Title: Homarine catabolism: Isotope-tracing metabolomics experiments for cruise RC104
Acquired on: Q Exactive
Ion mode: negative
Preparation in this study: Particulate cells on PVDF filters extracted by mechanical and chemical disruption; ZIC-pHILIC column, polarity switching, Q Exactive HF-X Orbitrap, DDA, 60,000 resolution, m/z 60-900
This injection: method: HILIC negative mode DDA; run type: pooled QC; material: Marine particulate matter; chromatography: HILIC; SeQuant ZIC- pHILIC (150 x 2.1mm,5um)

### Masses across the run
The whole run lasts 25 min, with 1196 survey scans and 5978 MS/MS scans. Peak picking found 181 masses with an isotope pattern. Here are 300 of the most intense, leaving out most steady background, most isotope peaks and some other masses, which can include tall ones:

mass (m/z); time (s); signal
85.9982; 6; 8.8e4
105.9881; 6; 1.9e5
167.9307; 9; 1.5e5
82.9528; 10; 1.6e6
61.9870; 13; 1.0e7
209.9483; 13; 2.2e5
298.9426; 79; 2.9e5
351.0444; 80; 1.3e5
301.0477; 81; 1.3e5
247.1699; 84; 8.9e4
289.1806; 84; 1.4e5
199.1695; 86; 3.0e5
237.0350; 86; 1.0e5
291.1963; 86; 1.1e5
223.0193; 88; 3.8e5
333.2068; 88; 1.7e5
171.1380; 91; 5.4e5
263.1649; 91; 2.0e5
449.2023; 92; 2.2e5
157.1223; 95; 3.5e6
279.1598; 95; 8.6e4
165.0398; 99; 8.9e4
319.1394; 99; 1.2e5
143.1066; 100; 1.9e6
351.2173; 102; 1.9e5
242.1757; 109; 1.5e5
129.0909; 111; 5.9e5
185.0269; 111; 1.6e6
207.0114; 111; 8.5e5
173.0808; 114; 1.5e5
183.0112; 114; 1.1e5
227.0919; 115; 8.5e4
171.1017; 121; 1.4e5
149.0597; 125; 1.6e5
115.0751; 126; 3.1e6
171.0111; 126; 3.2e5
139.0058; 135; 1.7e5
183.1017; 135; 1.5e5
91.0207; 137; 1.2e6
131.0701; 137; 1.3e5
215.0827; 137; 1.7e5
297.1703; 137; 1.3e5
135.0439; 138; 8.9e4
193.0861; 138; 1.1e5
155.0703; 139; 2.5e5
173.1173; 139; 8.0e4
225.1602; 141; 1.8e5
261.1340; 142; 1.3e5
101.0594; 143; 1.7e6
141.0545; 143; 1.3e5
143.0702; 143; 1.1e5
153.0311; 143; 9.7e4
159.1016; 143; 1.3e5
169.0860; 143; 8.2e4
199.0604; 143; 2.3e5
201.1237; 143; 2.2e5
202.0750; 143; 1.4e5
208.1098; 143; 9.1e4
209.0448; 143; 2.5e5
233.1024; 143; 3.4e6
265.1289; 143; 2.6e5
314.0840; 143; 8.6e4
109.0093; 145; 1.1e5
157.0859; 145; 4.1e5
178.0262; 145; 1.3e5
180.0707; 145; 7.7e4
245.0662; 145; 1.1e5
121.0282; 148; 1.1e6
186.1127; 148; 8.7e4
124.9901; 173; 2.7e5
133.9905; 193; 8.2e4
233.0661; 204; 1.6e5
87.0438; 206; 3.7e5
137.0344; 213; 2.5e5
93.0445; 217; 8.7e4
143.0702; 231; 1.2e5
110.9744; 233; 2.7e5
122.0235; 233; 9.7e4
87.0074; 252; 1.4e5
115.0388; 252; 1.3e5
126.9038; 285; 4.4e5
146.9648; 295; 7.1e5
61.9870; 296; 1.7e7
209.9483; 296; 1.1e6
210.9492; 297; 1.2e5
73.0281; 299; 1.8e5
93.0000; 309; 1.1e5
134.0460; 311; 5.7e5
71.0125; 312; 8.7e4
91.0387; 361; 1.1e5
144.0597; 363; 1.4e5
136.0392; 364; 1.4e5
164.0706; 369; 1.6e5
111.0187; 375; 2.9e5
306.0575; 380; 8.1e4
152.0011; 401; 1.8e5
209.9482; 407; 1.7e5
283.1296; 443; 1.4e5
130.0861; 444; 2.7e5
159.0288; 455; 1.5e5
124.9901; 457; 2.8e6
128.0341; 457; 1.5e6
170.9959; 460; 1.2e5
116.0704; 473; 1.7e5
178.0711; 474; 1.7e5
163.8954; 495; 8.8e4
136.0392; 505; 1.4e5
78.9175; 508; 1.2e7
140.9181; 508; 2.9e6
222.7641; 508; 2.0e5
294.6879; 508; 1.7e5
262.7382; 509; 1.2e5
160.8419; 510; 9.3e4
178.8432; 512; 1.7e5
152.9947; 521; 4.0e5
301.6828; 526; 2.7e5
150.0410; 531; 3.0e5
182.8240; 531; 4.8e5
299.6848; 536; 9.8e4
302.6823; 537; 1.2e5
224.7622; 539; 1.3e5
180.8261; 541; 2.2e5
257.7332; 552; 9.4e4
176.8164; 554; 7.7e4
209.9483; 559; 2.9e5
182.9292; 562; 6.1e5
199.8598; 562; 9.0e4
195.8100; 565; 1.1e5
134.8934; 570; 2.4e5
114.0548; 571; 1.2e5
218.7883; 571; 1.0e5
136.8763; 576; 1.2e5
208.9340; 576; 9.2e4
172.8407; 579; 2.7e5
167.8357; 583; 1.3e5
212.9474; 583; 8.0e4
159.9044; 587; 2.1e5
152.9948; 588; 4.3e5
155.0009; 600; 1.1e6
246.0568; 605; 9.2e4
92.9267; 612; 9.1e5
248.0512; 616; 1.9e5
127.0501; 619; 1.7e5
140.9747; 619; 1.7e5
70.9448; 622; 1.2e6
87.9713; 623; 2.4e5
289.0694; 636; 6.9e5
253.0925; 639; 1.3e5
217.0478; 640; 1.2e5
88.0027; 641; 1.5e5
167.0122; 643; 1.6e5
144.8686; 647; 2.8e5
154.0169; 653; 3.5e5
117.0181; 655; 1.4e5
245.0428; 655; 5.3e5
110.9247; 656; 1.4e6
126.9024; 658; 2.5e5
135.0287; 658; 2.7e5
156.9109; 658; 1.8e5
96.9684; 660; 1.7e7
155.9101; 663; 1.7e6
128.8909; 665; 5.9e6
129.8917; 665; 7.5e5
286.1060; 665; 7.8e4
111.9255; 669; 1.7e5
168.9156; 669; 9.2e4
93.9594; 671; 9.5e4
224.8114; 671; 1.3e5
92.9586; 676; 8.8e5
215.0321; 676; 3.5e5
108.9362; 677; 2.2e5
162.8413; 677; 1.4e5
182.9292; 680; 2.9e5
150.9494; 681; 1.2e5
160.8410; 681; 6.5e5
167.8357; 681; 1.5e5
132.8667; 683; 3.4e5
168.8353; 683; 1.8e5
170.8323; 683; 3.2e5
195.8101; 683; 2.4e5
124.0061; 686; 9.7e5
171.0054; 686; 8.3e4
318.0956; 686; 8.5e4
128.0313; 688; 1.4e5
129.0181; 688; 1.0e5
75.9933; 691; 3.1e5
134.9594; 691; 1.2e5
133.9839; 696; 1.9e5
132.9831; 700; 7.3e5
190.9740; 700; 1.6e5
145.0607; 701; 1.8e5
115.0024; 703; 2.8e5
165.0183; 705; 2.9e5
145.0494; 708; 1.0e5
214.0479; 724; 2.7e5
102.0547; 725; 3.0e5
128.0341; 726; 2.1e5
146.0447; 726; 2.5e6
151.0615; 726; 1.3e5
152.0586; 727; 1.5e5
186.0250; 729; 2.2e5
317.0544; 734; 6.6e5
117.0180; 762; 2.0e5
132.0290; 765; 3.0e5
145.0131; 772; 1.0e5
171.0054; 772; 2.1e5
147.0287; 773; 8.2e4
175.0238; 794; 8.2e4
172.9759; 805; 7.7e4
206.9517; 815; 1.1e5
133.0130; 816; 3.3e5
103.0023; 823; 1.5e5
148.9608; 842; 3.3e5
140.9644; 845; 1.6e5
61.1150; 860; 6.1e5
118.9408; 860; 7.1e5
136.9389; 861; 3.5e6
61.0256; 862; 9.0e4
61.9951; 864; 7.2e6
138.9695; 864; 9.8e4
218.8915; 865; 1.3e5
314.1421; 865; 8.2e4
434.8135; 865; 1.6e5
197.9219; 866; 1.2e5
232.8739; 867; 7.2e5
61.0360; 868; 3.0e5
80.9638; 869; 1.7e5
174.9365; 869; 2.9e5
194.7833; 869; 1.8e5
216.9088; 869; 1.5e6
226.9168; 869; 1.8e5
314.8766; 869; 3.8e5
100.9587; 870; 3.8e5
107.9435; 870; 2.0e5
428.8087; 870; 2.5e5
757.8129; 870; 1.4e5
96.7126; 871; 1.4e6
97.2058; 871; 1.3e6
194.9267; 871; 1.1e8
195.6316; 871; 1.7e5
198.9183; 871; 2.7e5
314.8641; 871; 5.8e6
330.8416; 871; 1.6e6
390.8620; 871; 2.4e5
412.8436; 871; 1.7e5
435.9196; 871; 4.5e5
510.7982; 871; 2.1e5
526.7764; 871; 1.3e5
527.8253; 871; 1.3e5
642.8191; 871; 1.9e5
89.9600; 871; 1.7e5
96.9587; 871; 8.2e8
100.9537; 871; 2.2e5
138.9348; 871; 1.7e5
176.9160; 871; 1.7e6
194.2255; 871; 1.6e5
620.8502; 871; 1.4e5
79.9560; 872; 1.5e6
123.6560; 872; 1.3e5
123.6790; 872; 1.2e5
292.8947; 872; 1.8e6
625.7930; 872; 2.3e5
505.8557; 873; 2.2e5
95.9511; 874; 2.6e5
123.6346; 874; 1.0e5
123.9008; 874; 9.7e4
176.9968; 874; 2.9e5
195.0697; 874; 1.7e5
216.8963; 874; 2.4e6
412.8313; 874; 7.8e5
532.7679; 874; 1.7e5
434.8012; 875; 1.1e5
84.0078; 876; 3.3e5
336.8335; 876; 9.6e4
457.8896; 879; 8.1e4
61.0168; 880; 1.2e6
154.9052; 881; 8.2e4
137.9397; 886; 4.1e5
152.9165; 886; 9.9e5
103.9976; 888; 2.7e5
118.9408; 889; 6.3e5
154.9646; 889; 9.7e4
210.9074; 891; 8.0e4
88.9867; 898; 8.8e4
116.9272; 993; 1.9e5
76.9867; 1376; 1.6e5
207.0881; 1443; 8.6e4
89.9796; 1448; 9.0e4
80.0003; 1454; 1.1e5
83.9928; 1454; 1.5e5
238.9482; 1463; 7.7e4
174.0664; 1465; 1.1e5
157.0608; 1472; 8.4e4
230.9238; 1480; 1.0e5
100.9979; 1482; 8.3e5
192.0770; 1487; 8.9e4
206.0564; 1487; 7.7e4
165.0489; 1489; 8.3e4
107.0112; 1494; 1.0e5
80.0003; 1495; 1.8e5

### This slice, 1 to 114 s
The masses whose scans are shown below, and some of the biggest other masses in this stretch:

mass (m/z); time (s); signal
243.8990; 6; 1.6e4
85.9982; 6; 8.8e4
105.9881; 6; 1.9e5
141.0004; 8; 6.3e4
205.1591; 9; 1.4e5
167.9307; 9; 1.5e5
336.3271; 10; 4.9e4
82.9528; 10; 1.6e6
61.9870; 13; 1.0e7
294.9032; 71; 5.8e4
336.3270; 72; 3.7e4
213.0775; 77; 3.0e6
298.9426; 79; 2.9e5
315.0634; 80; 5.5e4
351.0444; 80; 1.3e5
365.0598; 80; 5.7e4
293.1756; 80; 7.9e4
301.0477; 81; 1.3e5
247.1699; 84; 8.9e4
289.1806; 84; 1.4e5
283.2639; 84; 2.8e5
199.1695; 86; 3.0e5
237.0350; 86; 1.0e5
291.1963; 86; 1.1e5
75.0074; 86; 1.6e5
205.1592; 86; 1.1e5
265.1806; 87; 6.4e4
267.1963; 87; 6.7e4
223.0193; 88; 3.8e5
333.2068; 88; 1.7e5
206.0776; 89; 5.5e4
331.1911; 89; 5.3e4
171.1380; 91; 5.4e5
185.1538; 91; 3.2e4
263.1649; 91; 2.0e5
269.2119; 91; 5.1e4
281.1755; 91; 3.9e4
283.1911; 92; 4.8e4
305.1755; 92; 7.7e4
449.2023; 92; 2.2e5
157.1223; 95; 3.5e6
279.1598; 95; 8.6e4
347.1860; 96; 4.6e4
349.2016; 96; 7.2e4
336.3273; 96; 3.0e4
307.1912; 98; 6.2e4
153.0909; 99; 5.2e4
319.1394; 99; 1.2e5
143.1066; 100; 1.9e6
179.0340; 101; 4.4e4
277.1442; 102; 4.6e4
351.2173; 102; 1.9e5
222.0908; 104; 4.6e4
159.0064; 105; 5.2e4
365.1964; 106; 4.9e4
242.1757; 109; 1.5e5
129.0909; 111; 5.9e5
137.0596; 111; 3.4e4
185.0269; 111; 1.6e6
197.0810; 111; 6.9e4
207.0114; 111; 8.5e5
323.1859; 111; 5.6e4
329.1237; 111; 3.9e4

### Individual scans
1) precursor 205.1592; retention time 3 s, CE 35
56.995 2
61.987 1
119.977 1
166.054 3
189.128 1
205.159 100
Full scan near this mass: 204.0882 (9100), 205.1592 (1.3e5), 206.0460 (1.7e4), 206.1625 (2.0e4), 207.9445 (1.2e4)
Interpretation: Tentative composition C14H21O-.

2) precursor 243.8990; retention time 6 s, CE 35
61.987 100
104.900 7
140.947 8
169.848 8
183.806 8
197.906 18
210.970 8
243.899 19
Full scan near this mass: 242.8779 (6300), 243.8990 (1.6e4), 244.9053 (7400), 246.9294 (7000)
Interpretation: Likely inorganic or metal-containing ion.

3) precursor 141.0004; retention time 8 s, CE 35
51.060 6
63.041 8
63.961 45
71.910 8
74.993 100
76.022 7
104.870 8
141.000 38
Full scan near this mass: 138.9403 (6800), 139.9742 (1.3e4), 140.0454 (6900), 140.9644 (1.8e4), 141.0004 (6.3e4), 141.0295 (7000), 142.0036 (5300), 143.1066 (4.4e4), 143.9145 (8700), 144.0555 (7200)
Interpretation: Likely inorganic or metal-containing ion. This scan alone may not settle the call.

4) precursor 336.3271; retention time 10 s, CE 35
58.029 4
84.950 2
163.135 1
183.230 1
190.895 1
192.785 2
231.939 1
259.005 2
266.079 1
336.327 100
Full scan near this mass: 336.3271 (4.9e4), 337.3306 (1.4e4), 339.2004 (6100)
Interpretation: Tentative composition C22H42NO-. This scan alone may not settle the call.

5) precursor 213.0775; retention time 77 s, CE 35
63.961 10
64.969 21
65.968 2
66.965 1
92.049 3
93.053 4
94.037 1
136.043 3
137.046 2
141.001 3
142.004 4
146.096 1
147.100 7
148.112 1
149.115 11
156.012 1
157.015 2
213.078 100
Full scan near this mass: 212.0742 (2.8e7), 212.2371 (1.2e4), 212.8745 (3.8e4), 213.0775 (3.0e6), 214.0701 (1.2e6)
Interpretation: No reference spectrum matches. No formula scored well. Neutral losses: C4H8 to 157.015. Low-mass fragments fit 157.015 C6H5O5-.

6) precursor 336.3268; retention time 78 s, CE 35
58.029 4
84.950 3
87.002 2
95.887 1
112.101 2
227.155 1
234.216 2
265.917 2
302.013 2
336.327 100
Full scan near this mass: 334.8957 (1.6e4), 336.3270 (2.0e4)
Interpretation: Tentative composition C22H42NO-. This scan alone may not settle the call.

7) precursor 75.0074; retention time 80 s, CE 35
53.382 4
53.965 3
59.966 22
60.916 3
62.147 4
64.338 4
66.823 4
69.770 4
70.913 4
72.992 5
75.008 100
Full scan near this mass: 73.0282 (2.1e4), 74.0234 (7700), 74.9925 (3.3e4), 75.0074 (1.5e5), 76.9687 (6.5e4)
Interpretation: Likely inorganic or metal-containing ion.

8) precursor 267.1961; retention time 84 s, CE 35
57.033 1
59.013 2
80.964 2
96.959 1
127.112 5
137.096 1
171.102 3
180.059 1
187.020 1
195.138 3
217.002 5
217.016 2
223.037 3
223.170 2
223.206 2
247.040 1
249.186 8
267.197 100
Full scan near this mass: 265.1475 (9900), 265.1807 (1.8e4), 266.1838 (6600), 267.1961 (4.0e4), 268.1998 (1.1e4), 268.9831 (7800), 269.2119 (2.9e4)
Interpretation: The ion is C16H27O3-.

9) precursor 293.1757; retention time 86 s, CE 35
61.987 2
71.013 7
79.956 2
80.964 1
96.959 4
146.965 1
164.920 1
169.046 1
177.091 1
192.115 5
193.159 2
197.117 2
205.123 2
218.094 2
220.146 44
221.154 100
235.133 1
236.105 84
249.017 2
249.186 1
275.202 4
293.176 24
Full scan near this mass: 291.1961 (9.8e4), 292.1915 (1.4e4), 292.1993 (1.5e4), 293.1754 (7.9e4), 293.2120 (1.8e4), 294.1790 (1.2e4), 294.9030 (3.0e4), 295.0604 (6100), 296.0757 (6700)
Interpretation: The ion is C17H25O4-. This scan alone may not settle the call.
Peak formulas, by exact mass: 220.146 C14H20O2-•; 236.105 C13H16O4-•; 293.176 precursor

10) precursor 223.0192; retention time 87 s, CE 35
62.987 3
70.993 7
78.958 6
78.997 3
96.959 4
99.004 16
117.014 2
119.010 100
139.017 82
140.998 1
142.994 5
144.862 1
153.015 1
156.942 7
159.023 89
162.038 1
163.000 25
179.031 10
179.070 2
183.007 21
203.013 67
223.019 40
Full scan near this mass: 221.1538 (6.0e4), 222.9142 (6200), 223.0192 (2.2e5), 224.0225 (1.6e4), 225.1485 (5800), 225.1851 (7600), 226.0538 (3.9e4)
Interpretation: Tentative composition C6H5F6O2-.

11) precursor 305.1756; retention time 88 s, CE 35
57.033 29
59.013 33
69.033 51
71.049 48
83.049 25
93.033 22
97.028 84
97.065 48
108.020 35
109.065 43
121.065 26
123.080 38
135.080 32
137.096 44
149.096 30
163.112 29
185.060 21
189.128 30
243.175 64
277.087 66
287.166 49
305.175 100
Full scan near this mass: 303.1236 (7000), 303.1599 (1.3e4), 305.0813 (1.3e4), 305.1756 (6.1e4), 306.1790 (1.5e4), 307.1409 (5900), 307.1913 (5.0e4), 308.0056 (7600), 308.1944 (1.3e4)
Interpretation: Tentative composition C18H25O4-. This scan alone may not settle the call.

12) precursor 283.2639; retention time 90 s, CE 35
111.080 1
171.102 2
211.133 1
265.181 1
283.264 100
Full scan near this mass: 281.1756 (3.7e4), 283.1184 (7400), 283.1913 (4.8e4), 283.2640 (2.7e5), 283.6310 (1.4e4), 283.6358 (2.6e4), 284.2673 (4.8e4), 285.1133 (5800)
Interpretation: The ion is C18H35O2-.

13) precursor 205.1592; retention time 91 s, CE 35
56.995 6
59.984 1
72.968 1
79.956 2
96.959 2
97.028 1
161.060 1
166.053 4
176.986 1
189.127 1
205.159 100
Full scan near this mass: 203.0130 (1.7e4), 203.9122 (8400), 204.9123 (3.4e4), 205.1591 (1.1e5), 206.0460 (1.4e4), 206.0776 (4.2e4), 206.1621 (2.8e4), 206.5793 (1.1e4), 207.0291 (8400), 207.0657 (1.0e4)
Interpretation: Tentative composition C14H21O-. Possibly formed in the source.

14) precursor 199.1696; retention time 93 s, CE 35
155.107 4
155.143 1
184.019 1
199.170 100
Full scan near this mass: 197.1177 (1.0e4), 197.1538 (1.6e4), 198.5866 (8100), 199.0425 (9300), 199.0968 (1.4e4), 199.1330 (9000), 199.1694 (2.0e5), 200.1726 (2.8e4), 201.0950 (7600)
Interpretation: Tentative composition C12H23O2-. This scan alone may not settle the call.

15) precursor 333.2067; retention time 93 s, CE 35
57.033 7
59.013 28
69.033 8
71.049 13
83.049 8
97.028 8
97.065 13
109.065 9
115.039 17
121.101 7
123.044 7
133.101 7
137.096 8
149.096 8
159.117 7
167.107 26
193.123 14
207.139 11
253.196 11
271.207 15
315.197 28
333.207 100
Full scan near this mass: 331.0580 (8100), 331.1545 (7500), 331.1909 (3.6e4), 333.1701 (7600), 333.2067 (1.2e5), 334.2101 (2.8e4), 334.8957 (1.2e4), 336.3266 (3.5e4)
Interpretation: A weak lead: FA 20:5;O2, C20H30O4, [M-H]-.

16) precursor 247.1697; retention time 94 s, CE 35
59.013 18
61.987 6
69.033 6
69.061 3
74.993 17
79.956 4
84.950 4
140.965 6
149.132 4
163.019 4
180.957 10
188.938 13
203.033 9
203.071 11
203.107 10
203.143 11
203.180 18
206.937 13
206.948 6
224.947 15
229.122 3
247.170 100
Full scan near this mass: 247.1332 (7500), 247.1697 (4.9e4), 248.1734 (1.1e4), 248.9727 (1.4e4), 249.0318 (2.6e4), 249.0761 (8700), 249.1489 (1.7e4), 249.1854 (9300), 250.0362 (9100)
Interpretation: The ion is C16H23O2-.

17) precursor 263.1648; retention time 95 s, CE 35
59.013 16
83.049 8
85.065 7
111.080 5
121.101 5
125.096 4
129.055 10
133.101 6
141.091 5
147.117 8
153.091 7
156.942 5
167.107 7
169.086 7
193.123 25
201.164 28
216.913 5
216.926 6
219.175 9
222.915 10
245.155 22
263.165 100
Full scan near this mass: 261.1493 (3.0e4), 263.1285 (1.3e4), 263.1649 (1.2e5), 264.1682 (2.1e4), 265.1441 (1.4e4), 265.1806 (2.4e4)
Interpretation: The ion is C16H23O3-. This scan alone may not settle the call.

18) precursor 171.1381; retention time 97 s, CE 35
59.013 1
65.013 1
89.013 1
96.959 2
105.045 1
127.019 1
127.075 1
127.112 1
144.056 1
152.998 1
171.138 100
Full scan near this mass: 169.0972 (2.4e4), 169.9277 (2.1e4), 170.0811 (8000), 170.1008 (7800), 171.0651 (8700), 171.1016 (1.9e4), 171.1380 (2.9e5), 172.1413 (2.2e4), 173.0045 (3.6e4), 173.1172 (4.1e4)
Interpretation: Tentative composition C10H19O2-. This spectrum alone may not be enough to confirm it.

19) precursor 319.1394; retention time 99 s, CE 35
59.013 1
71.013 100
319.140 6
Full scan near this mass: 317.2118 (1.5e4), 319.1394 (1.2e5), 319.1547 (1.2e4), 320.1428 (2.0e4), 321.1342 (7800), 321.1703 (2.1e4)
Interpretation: Tentative composition C14H23O8-.

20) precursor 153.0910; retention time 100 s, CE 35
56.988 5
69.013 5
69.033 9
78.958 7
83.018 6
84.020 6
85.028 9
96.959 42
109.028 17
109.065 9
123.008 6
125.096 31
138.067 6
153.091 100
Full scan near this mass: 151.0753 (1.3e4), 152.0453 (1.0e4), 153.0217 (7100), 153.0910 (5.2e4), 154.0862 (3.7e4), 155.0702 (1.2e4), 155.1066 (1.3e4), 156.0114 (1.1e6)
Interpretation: Tentative composition C9H13O2-. This scan alone may not settle the call.

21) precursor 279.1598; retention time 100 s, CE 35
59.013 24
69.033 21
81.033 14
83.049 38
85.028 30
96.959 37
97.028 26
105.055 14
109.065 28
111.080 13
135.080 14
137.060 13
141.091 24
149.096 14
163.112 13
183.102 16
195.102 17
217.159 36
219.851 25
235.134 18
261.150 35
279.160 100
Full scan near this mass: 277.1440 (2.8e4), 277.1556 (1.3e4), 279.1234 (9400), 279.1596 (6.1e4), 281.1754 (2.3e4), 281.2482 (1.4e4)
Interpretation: The ion is C16H23O4-. This scan alone may not settle the call.

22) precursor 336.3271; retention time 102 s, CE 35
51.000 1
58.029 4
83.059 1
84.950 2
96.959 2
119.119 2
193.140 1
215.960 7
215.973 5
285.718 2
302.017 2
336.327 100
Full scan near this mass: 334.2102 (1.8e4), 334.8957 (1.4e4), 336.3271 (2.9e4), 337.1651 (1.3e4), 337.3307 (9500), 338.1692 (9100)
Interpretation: Tentative composition C22H42NO-. This scan alone may not settle the call.

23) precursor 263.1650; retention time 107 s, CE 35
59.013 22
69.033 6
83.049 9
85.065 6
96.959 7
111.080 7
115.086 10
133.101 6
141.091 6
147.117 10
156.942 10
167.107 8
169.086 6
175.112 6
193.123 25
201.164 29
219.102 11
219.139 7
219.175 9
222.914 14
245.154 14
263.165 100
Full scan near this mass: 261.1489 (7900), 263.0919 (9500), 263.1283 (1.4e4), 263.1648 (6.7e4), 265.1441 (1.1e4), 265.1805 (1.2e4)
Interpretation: The ion is C16H23O3-. This scan alone may not settle the call.

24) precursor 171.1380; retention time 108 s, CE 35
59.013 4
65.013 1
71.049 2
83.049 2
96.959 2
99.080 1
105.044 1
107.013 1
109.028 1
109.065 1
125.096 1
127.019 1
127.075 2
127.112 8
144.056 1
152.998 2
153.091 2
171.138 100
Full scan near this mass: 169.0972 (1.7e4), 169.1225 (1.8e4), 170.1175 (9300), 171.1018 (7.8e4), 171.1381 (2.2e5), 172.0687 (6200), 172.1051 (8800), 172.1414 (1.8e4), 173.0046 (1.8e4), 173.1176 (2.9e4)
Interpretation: Tentative composition C10H19O2-. This spectrum alone may not be enough to confirm it.

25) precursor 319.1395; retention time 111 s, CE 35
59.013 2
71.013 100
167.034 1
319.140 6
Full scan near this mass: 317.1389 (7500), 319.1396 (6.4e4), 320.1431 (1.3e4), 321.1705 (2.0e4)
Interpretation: Tentative composition C14H23O8-.

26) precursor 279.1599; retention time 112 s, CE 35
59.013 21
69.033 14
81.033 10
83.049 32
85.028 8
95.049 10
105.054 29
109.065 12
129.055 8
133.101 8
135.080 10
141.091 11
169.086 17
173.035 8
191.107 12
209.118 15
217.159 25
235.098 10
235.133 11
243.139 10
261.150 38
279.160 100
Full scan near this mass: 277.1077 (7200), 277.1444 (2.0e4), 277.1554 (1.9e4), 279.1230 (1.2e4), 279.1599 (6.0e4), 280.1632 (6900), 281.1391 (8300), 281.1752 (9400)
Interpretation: The ion is C16H23O4-. This scan alone may not settle the call.

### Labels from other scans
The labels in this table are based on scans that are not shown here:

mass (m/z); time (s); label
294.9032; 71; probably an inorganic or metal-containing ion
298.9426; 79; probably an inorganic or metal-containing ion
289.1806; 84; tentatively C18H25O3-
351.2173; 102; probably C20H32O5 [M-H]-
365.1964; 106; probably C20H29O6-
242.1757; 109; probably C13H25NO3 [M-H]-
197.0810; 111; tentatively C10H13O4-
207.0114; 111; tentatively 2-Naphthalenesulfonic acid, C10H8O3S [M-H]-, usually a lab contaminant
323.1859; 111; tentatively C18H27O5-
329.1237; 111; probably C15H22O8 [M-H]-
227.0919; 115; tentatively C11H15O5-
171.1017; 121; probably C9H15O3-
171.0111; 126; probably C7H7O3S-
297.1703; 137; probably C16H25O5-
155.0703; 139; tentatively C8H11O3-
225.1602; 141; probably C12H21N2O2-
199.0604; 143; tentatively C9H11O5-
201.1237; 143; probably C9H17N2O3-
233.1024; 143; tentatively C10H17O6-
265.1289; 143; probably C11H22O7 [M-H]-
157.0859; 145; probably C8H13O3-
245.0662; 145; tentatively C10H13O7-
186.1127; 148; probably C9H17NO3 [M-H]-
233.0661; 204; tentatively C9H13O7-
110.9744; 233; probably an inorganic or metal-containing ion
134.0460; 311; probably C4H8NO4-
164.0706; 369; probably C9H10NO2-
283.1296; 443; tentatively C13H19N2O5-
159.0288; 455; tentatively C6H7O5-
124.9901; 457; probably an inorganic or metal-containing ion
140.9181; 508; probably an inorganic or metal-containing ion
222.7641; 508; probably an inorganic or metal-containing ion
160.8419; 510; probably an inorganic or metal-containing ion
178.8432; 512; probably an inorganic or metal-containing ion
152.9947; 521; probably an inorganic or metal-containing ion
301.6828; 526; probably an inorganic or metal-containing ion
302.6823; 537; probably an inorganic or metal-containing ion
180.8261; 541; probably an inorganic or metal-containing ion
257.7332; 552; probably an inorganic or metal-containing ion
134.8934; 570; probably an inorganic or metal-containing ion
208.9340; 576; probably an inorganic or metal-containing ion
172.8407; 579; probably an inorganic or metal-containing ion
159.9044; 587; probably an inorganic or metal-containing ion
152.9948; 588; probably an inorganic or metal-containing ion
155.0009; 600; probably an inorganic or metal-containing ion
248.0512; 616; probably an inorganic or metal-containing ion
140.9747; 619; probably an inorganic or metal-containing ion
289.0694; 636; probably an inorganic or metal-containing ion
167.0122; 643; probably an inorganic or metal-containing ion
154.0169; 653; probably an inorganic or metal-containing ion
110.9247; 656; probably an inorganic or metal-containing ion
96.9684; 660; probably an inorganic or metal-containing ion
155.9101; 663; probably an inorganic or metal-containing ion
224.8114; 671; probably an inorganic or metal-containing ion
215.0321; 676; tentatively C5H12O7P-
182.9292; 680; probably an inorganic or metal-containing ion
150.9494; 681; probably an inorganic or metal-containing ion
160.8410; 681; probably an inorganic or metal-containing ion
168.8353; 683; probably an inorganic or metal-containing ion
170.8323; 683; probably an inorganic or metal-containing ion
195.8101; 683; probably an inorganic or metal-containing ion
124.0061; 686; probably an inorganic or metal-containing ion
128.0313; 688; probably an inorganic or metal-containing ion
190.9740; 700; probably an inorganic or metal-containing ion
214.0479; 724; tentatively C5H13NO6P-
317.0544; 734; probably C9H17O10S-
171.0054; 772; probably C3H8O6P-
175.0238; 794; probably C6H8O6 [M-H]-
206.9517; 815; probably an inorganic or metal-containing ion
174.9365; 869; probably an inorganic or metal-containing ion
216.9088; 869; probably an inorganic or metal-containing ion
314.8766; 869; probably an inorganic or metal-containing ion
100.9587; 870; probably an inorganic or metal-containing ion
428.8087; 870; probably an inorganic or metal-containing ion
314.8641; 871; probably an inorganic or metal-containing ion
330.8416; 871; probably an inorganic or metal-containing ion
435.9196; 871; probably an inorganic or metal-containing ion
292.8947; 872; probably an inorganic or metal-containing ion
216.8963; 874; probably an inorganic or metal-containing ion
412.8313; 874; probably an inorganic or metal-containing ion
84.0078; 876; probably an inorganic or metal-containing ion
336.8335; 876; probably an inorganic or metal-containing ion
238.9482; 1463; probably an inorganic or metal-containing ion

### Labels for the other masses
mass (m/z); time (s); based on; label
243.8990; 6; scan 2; probably an inorganic or metal-containing ion
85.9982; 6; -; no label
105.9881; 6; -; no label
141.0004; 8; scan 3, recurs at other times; probably an inorganic or metal-containing ion (perhaps background, or a peak's tail)
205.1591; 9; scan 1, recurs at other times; tentatively C14H21O- (perhaps background, or a peak's tail)
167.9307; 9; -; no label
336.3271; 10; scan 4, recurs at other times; tentatively C22H42NO- (perhaps background, or a peak's tail)
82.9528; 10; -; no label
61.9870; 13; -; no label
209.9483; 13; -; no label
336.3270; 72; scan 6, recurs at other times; tentatively C22H42NO- (perhaps background, or a peak's tail)
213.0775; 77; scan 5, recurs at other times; no label (perhaps background, or a peak's tail)
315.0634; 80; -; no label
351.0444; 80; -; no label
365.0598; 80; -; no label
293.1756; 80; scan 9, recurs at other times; probably C17H25O4- (perhaps background, or a peak's tail)
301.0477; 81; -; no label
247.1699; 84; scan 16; probably C16H23O2-
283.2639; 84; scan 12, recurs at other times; probably C18H35O2- (perhaps background, or a peak's tail)
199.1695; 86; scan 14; tentatively C12H23O2-
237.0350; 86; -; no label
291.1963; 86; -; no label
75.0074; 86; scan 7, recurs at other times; probably an inorganic or metal-containing ion (perhaps background, or a peak's tail)
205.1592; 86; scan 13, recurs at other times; tentatively C14H21O- (perhaps background, or a peak's tail)
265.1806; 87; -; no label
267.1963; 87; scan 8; probably C16H27O3-
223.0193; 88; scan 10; tentatively C6H5F6O2-
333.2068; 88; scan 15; tentatively FA 20:5;O2, C20H30O4 [M-H]-
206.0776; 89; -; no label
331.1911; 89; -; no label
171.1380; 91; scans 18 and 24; tentatively C10H19O2-
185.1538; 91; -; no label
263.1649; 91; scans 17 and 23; probably C16H23O3-
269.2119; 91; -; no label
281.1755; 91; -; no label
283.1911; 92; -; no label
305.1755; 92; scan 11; tentatively C18H25O4-
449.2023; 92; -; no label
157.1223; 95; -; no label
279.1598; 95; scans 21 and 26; probably C16H23O4-
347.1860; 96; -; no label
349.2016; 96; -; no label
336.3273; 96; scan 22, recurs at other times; tentatively C22H42NO- (perhaps background, or a peak's tail)
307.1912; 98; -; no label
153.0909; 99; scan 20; tentatively C9H13O2-
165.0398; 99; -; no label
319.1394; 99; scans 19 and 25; tentatively C14H23O8-
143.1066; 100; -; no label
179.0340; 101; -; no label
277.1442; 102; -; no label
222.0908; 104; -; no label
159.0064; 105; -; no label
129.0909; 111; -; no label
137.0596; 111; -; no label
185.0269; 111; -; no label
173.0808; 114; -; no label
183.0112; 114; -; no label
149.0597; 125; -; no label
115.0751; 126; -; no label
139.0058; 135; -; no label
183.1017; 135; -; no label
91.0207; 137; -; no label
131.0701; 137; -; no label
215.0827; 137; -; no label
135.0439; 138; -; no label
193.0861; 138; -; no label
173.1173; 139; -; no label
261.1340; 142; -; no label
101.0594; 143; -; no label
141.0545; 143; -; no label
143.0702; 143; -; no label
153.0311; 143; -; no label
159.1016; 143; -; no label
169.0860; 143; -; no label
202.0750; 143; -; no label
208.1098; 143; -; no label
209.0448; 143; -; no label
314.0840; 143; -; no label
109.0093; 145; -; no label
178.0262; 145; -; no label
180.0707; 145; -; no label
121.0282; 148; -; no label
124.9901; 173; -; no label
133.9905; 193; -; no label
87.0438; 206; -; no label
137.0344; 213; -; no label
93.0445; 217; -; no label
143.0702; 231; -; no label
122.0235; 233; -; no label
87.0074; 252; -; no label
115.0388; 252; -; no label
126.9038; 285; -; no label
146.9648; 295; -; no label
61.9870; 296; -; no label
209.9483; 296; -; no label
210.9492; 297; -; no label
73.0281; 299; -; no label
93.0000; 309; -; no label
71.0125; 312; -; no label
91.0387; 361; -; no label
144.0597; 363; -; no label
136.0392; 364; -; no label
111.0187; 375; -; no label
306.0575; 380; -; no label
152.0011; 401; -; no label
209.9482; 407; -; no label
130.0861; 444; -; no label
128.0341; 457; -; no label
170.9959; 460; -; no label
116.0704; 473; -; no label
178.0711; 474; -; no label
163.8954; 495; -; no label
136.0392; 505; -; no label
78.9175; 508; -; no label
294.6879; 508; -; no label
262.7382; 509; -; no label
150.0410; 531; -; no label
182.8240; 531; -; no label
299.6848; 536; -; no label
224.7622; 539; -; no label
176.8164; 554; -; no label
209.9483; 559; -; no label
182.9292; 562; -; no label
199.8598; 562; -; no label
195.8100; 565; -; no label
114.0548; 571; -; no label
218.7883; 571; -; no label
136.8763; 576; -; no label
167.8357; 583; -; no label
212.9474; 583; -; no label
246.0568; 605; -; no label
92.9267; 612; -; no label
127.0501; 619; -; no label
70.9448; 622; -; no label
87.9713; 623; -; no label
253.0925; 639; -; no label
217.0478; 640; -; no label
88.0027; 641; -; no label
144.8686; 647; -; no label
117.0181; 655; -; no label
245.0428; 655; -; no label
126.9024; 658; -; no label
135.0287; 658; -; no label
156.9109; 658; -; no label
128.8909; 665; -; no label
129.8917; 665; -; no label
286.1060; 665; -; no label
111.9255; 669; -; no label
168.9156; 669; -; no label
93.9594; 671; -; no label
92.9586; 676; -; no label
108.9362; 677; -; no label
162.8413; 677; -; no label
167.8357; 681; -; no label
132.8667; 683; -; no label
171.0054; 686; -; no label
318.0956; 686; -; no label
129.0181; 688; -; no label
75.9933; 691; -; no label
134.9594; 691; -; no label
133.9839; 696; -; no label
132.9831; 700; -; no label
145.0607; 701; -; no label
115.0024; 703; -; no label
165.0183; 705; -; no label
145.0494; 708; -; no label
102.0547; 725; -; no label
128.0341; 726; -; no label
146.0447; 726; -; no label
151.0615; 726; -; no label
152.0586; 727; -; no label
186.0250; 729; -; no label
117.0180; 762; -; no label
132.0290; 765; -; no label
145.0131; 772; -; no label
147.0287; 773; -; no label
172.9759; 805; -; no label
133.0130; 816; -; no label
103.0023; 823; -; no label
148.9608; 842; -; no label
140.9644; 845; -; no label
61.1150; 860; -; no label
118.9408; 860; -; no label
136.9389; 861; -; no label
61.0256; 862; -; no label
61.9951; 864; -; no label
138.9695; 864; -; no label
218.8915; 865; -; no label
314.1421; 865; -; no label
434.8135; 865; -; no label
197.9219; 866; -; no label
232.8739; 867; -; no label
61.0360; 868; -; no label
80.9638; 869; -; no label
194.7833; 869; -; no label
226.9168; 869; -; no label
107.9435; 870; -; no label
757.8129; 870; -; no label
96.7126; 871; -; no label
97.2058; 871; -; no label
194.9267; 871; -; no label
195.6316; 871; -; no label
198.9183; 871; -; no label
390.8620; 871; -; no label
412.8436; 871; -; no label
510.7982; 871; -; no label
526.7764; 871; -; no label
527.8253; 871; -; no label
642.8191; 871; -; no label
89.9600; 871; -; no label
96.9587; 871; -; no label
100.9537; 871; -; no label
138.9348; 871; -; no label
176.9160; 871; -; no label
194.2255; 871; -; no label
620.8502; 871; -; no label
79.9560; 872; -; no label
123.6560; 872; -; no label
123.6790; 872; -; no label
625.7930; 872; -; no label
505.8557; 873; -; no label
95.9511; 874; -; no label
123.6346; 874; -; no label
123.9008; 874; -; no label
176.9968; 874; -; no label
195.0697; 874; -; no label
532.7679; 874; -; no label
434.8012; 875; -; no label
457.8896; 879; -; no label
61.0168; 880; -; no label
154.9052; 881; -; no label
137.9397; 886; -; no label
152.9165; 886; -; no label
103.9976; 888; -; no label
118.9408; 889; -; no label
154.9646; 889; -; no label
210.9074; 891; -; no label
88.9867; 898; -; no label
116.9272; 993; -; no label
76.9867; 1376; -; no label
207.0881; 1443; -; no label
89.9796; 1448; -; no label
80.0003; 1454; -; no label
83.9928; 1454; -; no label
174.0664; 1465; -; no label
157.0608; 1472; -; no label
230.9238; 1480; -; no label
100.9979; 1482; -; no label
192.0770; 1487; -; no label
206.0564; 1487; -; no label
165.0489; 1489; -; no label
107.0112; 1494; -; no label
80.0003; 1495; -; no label